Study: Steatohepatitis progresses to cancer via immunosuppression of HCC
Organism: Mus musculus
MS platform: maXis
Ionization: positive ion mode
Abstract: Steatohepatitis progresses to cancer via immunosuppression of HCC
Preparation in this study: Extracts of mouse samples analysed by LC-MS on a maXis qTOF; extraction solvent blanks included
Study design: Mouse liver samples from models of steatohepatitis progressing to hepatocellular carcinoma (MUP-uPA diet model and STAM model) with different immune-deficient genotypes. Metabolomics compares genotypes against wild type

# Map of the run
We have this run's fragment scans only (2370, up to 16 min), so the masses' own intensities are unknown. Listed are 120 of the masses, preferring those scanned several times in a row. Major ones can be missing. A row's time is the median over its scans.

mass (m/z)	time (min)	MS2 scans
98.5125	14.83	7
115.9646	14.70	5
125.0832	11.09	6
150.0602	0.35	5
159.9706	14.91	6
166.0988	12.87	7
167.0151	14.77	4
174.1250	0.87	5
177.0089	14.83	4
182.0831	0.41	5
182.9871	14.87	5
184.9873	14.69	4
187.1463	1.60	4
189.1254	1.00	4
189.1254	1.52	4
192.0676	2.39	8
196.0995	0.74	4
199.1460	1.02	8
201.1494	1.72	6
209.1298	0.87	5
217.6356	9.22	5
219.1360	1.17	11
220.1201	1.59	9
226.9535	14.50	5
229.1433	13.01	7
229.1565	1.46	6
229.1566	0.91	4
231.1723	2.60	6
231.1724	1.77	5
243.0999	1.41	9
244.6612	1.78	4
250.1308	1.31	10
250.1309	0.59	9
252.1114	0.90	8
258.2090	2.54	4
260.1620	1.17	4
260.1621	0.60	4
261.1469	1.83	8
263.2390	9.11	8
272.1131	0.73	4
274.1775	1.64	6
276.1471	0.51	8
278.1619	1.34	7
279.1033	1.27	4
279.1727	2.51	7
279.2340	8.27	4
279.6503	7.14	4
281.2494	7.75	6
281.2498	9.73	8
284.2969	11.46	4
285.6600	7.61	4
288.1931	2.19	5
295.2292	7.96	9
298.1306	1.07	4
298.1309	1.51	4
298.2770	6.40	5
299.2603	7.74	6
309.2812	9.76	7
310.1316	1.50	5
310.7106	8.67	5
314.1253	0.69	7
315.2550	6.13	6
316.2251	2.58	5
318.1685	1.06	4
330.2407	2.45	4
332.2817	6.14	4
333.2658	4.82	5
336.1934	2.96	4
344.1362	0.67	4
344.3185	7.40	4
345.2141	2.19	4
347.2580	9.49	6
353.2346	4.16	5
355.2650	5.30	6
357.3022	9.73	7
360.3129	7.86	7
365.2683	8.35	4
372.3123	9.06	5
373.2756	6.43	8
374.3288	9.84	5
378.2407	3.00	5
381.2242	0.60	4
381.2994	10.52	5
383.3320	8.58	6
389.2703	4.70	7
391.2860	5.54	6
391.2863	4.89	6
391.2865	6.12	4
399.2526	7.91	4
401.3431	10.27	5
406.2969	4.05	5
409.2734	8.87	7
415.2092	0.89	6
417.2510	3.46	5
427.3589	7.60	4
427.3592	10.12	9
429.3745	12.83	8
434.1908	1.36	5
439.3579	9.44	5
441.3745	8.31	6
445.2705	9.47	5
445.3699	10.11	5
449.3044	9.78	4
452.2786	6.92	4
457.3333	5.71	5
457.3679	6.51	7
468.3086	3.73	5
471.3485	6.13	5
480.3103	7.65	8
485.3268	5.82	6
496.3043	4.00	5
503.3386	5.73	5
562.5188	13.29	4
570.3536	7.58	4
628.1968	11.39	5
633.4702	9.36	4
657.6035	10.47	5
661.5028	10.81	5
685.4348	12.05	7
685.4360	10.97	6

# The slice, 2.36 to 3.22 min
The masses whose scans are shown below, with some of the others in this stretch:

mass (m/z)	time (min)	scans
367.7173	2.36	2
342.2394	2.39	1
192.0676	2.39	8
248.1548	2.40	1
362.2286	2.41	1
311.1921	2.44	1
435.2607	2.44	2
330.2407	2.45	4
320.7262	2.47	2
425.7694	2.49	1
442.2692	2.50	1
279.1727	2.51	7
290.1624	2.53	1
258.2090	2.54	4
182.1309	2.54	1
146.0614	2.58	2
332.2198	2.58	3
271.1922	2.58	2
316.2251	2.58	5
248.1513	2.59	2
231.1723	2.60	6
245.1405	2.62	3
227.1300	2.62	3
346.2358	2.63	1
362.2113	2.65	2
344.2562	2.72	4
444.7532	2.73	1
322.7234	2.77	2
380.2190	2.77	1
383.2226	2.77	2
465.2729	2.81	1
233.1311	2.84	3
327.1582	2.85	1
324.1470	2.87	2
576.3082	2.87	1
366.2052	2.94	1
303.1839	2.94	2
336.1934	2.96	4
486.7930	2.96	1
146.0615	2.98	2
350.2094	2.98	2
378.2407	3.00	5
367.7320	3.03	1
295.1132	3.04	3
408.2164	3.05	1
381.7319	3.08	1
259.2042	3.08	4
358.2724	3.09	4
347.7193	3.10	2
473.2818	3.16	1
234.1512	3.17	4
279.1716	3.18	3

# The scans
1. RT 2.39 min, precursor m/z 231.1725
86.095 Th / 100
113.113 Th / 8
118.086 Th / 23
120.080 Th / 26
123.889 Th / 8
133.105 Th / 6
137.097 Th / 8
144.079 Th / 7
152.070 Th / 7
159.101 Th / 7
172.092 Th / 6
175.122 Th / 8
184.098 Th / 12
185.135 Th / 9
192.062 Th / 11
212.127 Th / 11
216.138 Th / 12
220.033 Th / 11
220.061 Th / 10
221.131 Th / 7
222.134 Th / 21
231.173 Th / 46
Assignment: Ion C11H23N2O3+, likely [M+H]+ of C11H22N2O3; structure open. Confidence 0.77. Class: Carboxylic acids and derivatives. This scan alone may not settle the call.
Peaks:
231.173: C11H23N2O3+ (precursor)
159.101: C8H15O3+ (C3H8N2 lost)
137.097: C9H13O+
120.080: C8H10N+
118.086: C5H12NO2+
86.095: C5H12N+

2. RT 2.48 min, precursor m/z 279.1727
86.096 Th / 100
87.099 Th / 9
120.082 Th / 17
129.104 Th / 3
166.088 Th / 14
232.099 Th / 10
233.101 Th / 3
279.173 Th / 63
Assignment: Ion C15H23N2O3+, likely [M+H]+ of C15H22N2O3; structure open. Confidence 0.96. Class: Carboxylic acids and derivatives.
Possible structures for C15H22N2O3 [M+H]+ (probability):
H-Leu-Phe-OH, CC(C)CC(N)C(=O)NC(Cc1ccccc1)C(=O)O, p=0.18
H-Ile-Phe, CCC(C)C(N)C(=O)NC(Cc1ccccc1)C(=O)O, p=0.13
something else, p=0.69
Peaks:
279.173: C15H23N2O3+ (precursor)
166.088: C9H12NO2+
120.082: C8H10N+
86.096: C5H12N+

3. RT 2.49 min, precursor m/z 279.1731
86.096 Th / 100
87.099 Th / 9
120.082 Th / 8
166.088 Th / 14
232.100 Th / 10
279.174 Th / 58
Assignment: Ion C15H23N2O3+, likely [M+H]+ of C15H22N2O3; structure open. Confidence 0.98. Class: Carboxylic acids and derivatives.
Possible structures for C15H22N2O3 [M+H]+ (probability):
H-Leu-Phe-OH, CC(C)CC(N)C(=O)NC(Cc1ccccc1)C(=O)O, p=0.18
H-Ile-Phe, CCC(C)C(N)C(=O)NC(Cc1ccccc1)C(=O)O, p=0.13
something else, p=0.69
Peaks:
279.174: C15H23N2O3+ (precursor)
166.088: C9H12NO2+
120.082: C8H10N+
86.096: C5H12N+

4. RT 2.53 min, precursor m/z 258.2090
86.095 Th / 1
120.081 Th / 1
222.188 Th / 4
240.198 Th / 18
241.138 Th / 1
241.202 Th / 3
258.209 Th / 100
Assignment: Ion C14H28NO3+, likely [M+H]+ of C14H27NO3; structure open. Confidence 0.93.
Possible structures for C14H27NO3 [M+H]+ (probability):
CC1NC(CCCCCCCC(=O)O)CCC1O, p=0.21
something else, p=0.79
Peaks:
258.209: C14H28NO3+ (precursor)
240.198: C14H26NO2+ (H2O lost)
222.188: C14H24NO+ (2 H2O lost)
120.081: C8H10N+
86.095: C5H12N+

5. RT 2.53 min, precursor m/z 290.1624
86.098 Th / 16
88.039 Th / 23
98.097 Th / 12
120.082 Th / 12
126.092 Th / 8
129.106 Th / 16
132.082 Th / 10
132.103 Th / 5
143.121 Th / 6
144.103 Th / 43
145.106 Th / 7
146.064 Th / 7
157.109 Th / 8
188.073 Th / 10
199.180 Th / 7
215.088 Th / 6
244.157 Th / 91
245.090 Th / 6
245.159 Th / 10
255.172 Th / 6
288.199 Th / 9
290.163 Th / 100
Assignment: Precursor loses CH2O2 to 244.157, C6H10O4 to 144.103. Formula candidates: C13H24NO6+, score 0.63. Top candidate: [M+H]+ of C13H23NO6. If C13H24NO6+: assigned product ions: 244.157 C12H22NO4+, 188.073 C11H10NO2+, 144.103 C7H14NO2+, 132.103 C6H14NO2+, 132.082 C9H10N+, 126.092 C7H12NO+, 120.082 C8H10N+, 98.097 C6H12N+, 88.039 C3H6NO2+, 86.098 C5H12N+.

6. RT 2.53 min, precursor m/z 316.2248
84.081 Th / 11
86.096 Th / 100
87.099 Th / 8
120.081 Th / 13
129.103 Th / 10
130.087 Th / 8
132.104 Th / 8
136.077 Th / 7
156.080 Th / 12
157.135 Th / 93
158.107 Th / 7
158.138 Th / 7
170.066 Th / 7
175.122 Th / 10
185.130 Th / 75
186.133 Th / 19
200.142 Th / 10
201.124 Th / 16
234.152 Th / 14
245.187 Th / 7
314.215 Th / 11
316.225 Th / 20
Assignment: Ion C15H30N3O4+, likely [M+H]+ of C15H29N3O4; structure open. Confidence 0.95.
Peaks:
316.225: C15H30N3O4+ (precursor)
245.187: C12H25N2O3+ (C3H5NO lost)
234.152: C14H20NO2+
201.124: C9H17N2O3+
185.130: C9H17N2O2+
157.135: C8H17N2O+
136.077: C8H10NO+
132.104: C6H14NO2+
130.087: C6H12NO2+
129.103: C6H13N2O+
120.081: C8H10N+
86.096: C5H12N+
84.081: C5H10N+

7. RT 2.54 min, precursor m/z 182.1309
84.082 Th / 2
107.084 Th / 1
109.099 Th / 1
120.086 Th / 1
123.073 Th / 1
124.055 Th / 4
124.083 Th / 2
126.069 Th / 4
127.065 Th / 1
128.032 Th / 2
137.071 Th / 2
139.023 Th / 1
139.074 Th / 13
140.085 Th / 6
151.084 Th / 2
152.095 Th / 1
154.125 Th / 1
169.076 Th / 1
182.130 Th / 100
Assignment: Precursor loses C3H6 to 140.085, C4H8 to 126.069. By mass alone: 154.125 C9H16NO+, 84.082 C5H10N+.

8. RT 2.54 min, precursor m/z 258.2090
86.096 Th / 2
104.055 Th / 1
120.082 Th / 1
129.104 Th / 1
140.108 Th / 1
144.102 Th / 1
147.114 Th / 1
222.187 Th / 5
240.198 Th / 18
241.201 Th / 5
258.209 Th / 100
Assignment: Ion C14H28NO3+, likely [M+H]+ of C14H27NO3; structure open. Confidence 0.91.
Possible structures for C14H27NO3 [M+H]+ (probability):
CC1NC(CCCCCCCC(=O)O)CCC1O, p=0.21
something else, p=0.79
Peaks:
258.209: C14H28NO3+ (precursor)
240.198: C14H26NO2+ (H2O lost)
222.187: C14H24NO+ (2 H2O lost)
144.102: C7H14NO2+
120.082: C8H10N+
86.096: C5H12N+

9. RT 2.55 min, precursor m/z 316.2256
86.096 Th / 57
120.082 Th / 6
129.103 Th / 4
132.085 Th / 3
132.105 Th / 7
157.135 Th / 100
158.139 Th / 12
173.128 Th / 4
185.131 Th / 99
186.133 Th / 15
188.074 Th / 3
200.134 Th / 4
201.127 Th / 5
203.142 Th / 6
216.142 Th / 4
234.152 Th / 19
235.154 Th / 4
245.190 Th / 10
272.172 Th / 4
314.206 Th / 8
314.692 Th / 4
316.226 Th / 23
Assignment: Ion C15H30N3O4+, likely [M+H]+ of C15H29N3O4; structure open. Confidence 0.97.
Peaks:
316.226: C15H30N3O4+ (precursor)
234.152: C14H20NO2+
203.142: C9H19N2O3+
201.127: C14H17O+
185.131: C9H17N2O2+
157.135: C8H17N2O+
129.103: C6H13N2O+
120.082: C8H10N+
86.096: C5H12N+

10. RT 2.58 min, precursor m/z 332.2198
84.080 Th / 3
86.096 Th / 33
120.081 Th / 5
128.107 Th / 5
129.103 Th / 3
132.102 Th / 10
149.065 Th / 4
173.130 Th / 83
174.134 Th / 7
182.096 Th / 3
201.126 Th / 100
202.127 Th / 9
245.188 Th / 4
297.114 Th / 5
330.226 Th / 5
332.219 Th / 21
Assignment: Ion C15H30N3O5+, likely [M+H]+ of C15H29N3O5; structure open. Confidence 0.99. Class: Carboxylic acids and derivatives.
Possible structures for C15H29N3O5 [M+H]+ (probability):
Ser-Leu-Leu, CC(C)CC(NC(=O)C(CC(C)C)NC(=O)C(N)CO)C(=O)O, p=0.23
Ser-Leu-Ile, CCC(C)C(NC(=O)C(CC(C)C)NC(=O)C(N)CO)C(=O)O, p=0.09
Ser-Ile-Leu, CCC(C)C(NC(=O)C(N)CO)C(=O)NC(CC(C)C)C(=O)O, p=0.07
Ser-Ile-Ile, CCC(C)C(NC(=O)C(NC(=O)C(N)CO)C(C)CC)C(=O)O, p=0.05
something else, p=0.56
Peaks:
332.219: C15H30N3O5+ (precursor)
245.188: C12H25N2O3+ (C3H5NO2 lost)
201.126: C9H17N2O3+
173.130: C8H17N2O2+
132.102: C6H14NO2+
128.107: C7H14NO+
120.081: C8H10N+
86.096: C5H12N+

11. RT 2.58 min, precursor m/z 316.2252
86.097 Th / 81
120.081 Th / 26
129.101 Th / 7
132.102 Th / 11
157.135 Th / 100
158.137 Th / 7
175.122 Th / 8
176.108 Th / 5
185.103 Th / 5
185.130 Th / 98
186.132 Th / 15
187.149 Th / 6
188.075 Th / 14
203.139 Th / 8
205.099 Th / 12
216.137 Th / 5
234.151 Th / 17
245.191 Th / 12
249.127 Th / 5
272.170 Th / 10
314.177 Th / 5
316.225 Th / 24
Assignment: Ion C15H30N3O4+, likely [M+H]+ of C15H29N3O4; structure open. Confidence 0.96.
Peaks:
316.225: C15H30N3O4+ (precursor)
234.151: C14H20NO2+
203.139: C9H19N2O3+
187.149: C14H19+
185.130: C9H17N2O2+
157.135: C8H17N2O+
132.102: C6H14NO2+
120.081: C8H10N+
86.097: C5H12N+

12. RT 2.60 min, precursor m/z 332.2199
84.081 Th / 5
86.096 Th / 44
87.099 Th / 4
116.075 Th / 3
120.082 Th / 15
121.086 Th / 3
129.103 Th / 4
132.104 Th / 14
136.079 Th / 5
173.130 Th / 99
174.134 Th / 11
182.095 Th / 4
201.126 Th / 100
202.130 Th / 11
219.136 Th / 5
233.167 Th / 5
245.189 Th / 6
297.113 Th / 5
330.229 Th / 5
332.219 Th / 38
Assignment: Ion C15H30N3O5+, likely [M+H]+ of C15H29N3O5; structure open. Confidence 0.98. Class: Carboxylic acids and derivatives.
Possible structures for C15H29N3O5 [M+H]+ (probability):
Ser-Leu-Leu, CC(C)CC(NC(=O)C(CC(C)C)NC(=O)C(N)CO)C(=O)O, p=0.23
Ser-Leu-Ile, CCC(C)C(NC(=O)C(CC(C)C)NC(=O)C(N)CO)C(=O)O, p=0.09
Ser-Ile-Leu, CCC(C)C(NC(=O)C(N)CO)C(=O)NC(CC(C)C)C(=O)O, p=0.07
Ser-Ile-Ile, CCC(C)C(NC(=O)C(NC(=O)C(N)CO)C(C)CC)C(=O)O, p=0.05
something else, p=0.56
Peaks:
332.219: C15H30N3O5+ (precursor)
233.167: C14H21N2O+
219.136: C9H19N2O4+
173.130: C8H17N2O2+
132.104: C6H14NO2+
129.103: C6H13N2O+
120.082: C8H10N+
86.096: C5H12N+
84.081: C5H10N+

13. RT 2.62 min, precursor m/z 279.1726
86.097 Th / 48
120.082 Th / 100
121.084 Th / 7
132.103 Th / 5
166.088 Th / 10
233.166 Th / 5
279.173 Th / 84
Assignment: Level 2: H-Phe-Leu-OH | C15H22N2O3 | [M+H]+ | CC(C)CC(NC(=O)C(N)Cc1ccccc1)C(=O)O Could also be Phenylalanylisoleucine (CCC(C)C(NC(=O)C(N)Cc1ccccc1)C(=O)O). (Carboxylic acids and derivatives).
Peaks:
279.173: C15H23N2O3+ (precursor)
233.166: C14H21N2O+ (CH2O2 lost)
132.103: C6H14NO2+
120.082: C8H10N+
86.097: C5H12N+

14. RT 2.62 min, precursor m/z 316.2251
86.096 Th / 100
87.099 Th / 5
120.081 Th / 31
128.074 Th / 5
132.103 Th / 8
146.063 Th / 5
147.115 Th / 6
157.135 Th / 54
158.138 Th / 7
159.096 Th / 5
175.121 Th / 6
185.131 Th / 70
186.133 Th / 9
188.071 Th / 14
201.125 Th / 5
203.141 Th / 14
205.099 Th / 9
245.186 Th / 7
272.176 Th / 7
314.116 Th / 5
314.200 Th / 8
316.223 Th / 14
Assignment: Ion C15H30N3O4+, likely [M+H]+ of C15H29N3O4; structure open. Confidence 0.96.
Peaks:
316.223: C15H30N3O4+ (precursor)
245.186: C12H25N2O3+ (C3H5NO lost)
203.141: C9H19N2O3+
201.125: C9H17N2O3+
185.131: C9H17N2O2+
157.135: C8H17N2O+
147.115: C6H15N2O2+
132.103: C6H14NO2+
120.081: C8H10N+
86.096: C5H12N+

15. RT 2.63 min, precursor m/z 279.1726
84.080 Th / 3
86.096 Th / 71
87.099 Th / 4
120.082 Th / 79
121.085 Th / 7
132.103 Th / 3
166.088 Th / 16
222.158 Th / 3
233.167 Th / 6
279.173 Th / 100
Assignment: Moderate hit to H-Leu-Phe-OH, CC(C)CC(N)C(=O)NC(Cc1ccccc1)C(=O)O; C15H22N2O3 as [M+H]+. The formula is firmer than the structure. Ambiguous: H-Phe-Leu-OH (CC(C)CC(NC(=O)C(N)Cc1ccccc1)C(=O)O) fits too.
Peaks:
279.173: C15H23N2O3+ (precursor)
166.088: C9H12NO2+
120.082: C8H10N+
86.096: C5H12N+
84.080: C5H10N+

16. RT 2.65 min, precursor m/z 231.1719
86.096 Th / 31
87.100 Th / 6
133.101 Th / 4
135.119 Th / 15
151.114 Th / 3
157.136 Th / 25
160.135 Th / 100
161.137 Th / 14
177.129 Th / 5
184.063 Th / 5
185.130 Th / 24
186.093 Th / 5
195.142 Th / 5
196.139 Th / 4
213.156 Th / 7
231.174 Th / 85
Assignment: Ion C11H23N2O3+, likely [M+H]+ of C11H22N2O3; structure open. Confidence 0.95. Class: Carboxylic acids and derivatives.
Peaks:
231.174: C11H23N2O3+ (precursor)
185.130: C9H17N2O2+ (C2H6O lost)
160.135: C8H18NO2+ (C3H5NO lost)
157.136: C8H17N2O+ (C3H6O2 lost)
86.096: C5H12N+

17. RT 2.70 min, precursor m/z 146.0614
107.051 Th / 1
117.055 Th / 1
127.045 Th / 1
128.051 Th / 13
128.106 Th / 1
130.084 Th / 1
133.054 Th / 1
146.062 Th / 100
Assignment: Composition C9H8NO+; not identified further. Confidence 0.96.
Peaks:
146.062: C9H8NO+ (precursor)
128.051: C9H6N+ (H2O lost)
107.051: C7H7O+ (C2HN lost)

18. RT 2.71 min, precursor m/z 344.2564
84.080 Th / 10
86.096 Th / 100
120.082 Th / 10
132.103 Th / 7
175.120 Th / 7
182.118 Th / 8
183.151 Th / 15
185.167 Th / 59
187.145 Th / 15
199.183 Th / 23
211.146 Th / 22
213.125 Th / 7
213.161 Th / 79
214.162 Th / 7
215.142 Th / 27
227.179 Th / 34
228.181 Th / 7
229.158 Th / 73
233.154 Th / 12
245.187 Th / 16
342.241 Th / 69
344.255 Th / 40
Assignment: Ion C17H34N3O4+, likely [M+H]+ of C17H33N3O4; structure open. Confidence 0.98.
Peaks:
344.255: C17H34N3O4+ (precursor)
245.187: C12H25N2O3+ (C5H9NO lost)
233.154: C15H21O2+
227.179: C12H23N2O2+
214.162: C15H20N+
213.161: C11H21N2O2+
213.125: C10H17N2O3+
211.146: C11H19N2O2+
199.183: C11H23N2O+
187.145: C9H19N2O2+
185.167: C10H21N2O+
183.151: C10H19N2O+
182.118: C10H16NO2+
132.103: C6H14NO2+
120.082: C8H10N+
86.096: C5H12N+
84.080: C5H10N+

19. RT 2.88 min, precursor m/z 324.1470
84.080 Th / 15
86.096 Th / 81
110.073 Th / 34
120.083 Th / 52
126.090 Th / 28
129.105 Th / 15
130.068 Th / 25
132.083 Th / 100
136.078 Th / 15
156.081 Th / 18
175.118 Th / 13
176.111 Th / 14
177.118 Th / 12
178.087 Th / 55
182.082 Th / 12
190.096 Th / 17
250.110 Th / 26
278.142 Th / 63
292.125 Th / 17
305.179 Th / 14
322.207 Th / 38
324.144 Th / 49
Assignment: Precursor loses CH2O2 to 278.142, C6H10O4 to 178.087. By mass alone: 86.096 C5H12N+, 84.080 C5H10N+. Formula candidates: C13H26NO6S+, score 0.15.

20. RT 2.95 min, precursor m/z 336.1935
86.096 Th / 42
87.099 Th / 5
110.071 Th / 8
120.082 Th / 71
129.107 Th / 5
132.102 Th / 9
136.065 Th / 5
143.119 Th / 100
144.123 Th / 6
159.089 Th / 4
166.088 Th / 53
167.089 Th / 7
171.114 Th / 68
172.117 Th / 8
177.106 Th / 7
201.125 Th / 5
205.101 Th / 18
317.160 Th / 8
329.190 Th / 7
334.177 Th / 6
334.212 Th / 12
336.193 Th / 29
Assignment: Ion C17H26N3O4+, likely [M+H]+ of C17H25N3O4; structure open. Confidence 0.95.
Possible structures for C17H25N3O4 [M+H]+ (probability):
Gly-Leu-Phe, CC(C)CC(NC(=O)CN)C(=O)NC(Cc1ccccc1)C(=O)O, p=0.20
Leu-Gly-Phe, CC(C)CC(N)C(=O)NCC(=O)NC(Cc1ccccc1)C(=O)O, p=0.05
Val-Ala-Phe, CC(NC(=O)C(N)C(C)C)C(=O)NC(Cc1ccccc1)C(=O)O, p=0.04
something else, p=0.71
Peaks:
336.193: C17H26N3O4+ (precursor)
205.101: C16H13+
201.125: C9H17N2O3+
171.114: C8H15N2O2+
166.088: C9H12NO2+
143.119: C7H15N2O+
132.102: C6H14NO2+
120.082: C8H10N+
110.071: C5H8N3+
86.096: C5H12N+

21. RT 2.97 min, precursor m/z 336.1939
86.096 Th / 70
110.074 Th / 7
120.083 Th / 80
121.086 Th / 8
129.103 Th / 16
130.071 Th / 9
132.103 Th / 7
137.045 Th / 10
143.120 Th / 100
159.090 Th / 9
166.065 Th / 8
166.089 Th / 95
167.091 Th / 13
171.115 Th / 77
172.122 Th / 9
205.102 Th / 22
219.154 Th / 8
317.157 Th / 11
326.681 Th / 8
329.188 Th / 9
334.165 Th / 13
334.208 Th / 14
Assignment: Ion C17H26N3O4+, likely [M+H]+ of C17H25N3O4; structure open. Confidence 0.96.
Possible structures for C17H25N3O4 [M+H]+ (probability):
Gly-Leu-Phe, CC(C)CC(NC(=O)CN)C(=O)NC(Cc1ccccc1)C(=O)O, p=0.30
Gly-Ile-Phe, CCC(C)C(NC(=O)CN)C(=O)NC(Cc1ccccc1)C(=O)O, p=0.07
something else, p=0.63
Peaks:
205.102: C16H13+
171.115: C8H15N2O2+
166.065: C12H8N+
143.120: C7H15N2O+
132.103: C6H14NO2+
129.103: C6H13N2O+
120.083: C8H10N+
86.096: C5H12N+

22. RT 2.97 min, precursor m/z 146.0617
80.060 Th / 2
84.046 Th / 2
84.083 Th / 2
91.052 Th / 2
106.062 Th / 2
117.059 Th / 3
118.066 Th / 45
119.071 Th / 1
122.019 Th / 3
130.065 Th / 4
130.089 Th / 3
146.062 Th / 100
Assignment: Composition C9H8NO+; not identified further. Confidence 1.00.
Peaks:
146.062: C9H8NO+ (precursor)
118.066: C8H8N+ (CO lost)

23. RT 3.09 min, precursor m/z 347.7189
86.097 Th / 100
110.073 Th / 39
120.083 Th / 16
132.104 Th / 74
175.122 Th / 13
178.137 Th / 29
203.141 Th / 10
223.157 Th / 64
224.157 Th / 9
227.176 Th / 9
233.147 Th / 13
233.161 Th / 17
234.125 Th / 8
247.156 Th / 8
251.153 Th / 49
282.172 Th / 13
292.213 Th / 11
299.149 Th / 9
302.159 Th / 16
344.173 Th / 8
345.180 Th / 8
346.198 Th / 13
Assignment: By mass alone: 132.104 C6H14NO2+, 86.097 C5H12N+.

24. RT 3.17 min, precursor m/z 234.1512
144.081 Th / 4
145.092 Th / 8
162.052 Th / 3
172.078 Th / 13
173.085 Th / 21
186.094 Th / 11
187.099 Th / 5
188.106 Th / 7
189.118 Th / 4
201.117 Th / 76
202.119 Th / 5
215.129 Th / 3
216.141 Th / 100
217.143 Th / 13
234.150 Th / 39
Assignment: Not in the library, but it fragments like 3-methylmethcathinone (CNC(C)C(=O)c1cccc(C)c1) offset by +56.0262 = +C3H4O. Formula C14H19NO2, [M+H]+. The link is tentative.
Peaks:
234.150: C14H20NO2+ (precursor)
216.141: C14H18NO+ (H2O lost)
186.094: C12H12NO+
144.081: C10H10N+ (C4H10O2 lost)

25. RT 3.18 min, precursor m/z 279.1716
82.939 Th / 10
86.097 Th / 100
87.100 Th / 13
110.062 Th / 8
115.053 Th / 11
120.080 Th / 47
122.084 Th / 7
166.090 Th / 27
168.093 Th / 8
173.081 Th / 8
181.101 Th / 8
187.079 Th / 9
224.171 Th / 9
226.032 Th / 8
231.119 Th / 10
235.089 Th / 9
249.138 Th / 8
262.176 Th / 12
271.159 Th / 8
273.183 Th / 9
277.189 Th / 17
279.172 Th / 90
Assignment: Ion C15H23N2O3+, likely [M+H]+ of C15H22N2O3; structure open. Confidence 0.91. Class: Carboxylic acids and derivatives.
Possible structures for C15H22N2O3 [M+H]+ (probability):
H-Leu-Phe-OH, CC(C)CC(N)C(=O)NC(Cc1ccccc1)C(=O)O, p=0.08
H-Ile-Phe, CCC(C)C(N)C(=O)NC(Cc1ccccc1)C(=O)O, p=0.05
something else, p=0.87
Peaks:
279.172: C15H23N2O3+ (precursor)
181.101: C14H13+
115.053: C9H7+
110.062: C6H8NO+
86.097: C5H12N+

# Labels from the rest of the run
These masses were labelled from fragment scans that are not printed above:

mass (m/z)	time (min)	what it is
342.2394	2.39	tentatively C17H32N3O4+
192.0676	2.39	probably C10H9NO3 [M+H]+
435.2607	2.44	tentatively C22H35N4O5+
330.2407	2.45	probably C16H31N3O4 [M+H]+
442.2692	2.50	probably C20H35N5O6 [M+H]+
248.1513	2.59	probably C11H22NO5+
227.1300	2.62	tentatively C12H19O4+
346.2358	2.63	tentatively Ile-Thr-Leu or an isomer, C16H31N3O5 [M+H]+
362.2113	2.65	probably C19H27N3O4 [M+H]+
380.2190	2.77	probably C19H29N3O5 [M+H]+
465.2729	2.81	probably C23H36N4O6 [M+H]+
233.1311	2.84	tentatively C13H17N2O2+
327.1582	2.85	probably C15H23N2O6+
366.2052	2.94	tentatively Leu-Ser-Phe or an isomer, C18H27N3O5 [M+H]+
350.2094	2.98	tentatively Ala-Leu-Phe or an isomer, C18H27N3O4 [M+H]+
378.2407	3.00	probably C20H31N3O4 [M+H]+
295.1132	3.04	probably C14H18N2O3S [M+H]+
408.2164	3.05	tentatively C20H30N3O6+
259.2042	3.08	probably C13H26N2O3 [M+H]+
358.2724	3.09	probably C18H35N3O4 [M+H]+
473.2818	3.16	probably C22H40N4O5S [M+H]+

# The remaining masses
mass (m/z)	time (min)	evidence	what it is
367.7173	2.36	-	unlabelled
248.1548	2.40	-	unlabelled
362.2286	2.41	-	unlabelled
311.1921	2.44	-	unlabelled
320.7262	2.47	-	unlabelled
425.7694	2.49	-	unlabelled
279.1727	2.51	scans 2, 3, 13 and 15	putatively H-Phe-Leu-OH or an isomer, C15H22N2O3 [M+H]+
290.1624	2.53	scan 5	unlabelled
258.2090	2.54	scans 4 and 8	probably C14H27NO3 [M+H]+
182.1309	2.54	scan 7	unlabelled
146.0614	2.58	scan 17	C9H8NO+
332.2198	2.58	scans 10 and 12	probably C15H29N3O5 [M+H]+
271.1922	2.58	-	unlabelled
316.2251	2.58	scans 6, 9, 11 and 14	probably C15H29N3O4 [M+H]+
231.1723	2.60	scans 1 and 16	probably C11H22N2O3 [M+H]+
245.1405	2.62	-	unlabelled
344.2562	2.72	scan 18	probably C17H33N3O4 [M+H]+
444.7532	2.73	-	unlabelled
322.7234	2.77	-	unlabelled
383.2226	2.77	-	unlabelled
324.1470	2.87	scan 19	unlabelled
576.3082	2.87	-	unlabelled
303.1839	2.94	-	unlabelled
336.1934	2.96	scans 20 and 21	probably C17H25N3O4 [M+H]+
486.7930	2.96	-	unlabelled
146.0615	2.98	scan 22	C9H8NO+
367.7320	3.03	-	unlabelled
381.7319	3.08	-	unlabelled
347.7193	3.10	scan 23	unlabelled
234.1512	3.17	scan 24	probably C14H19NO2 [M+H]+
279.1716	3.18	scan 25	probably C15H22N2O3 [M+H]+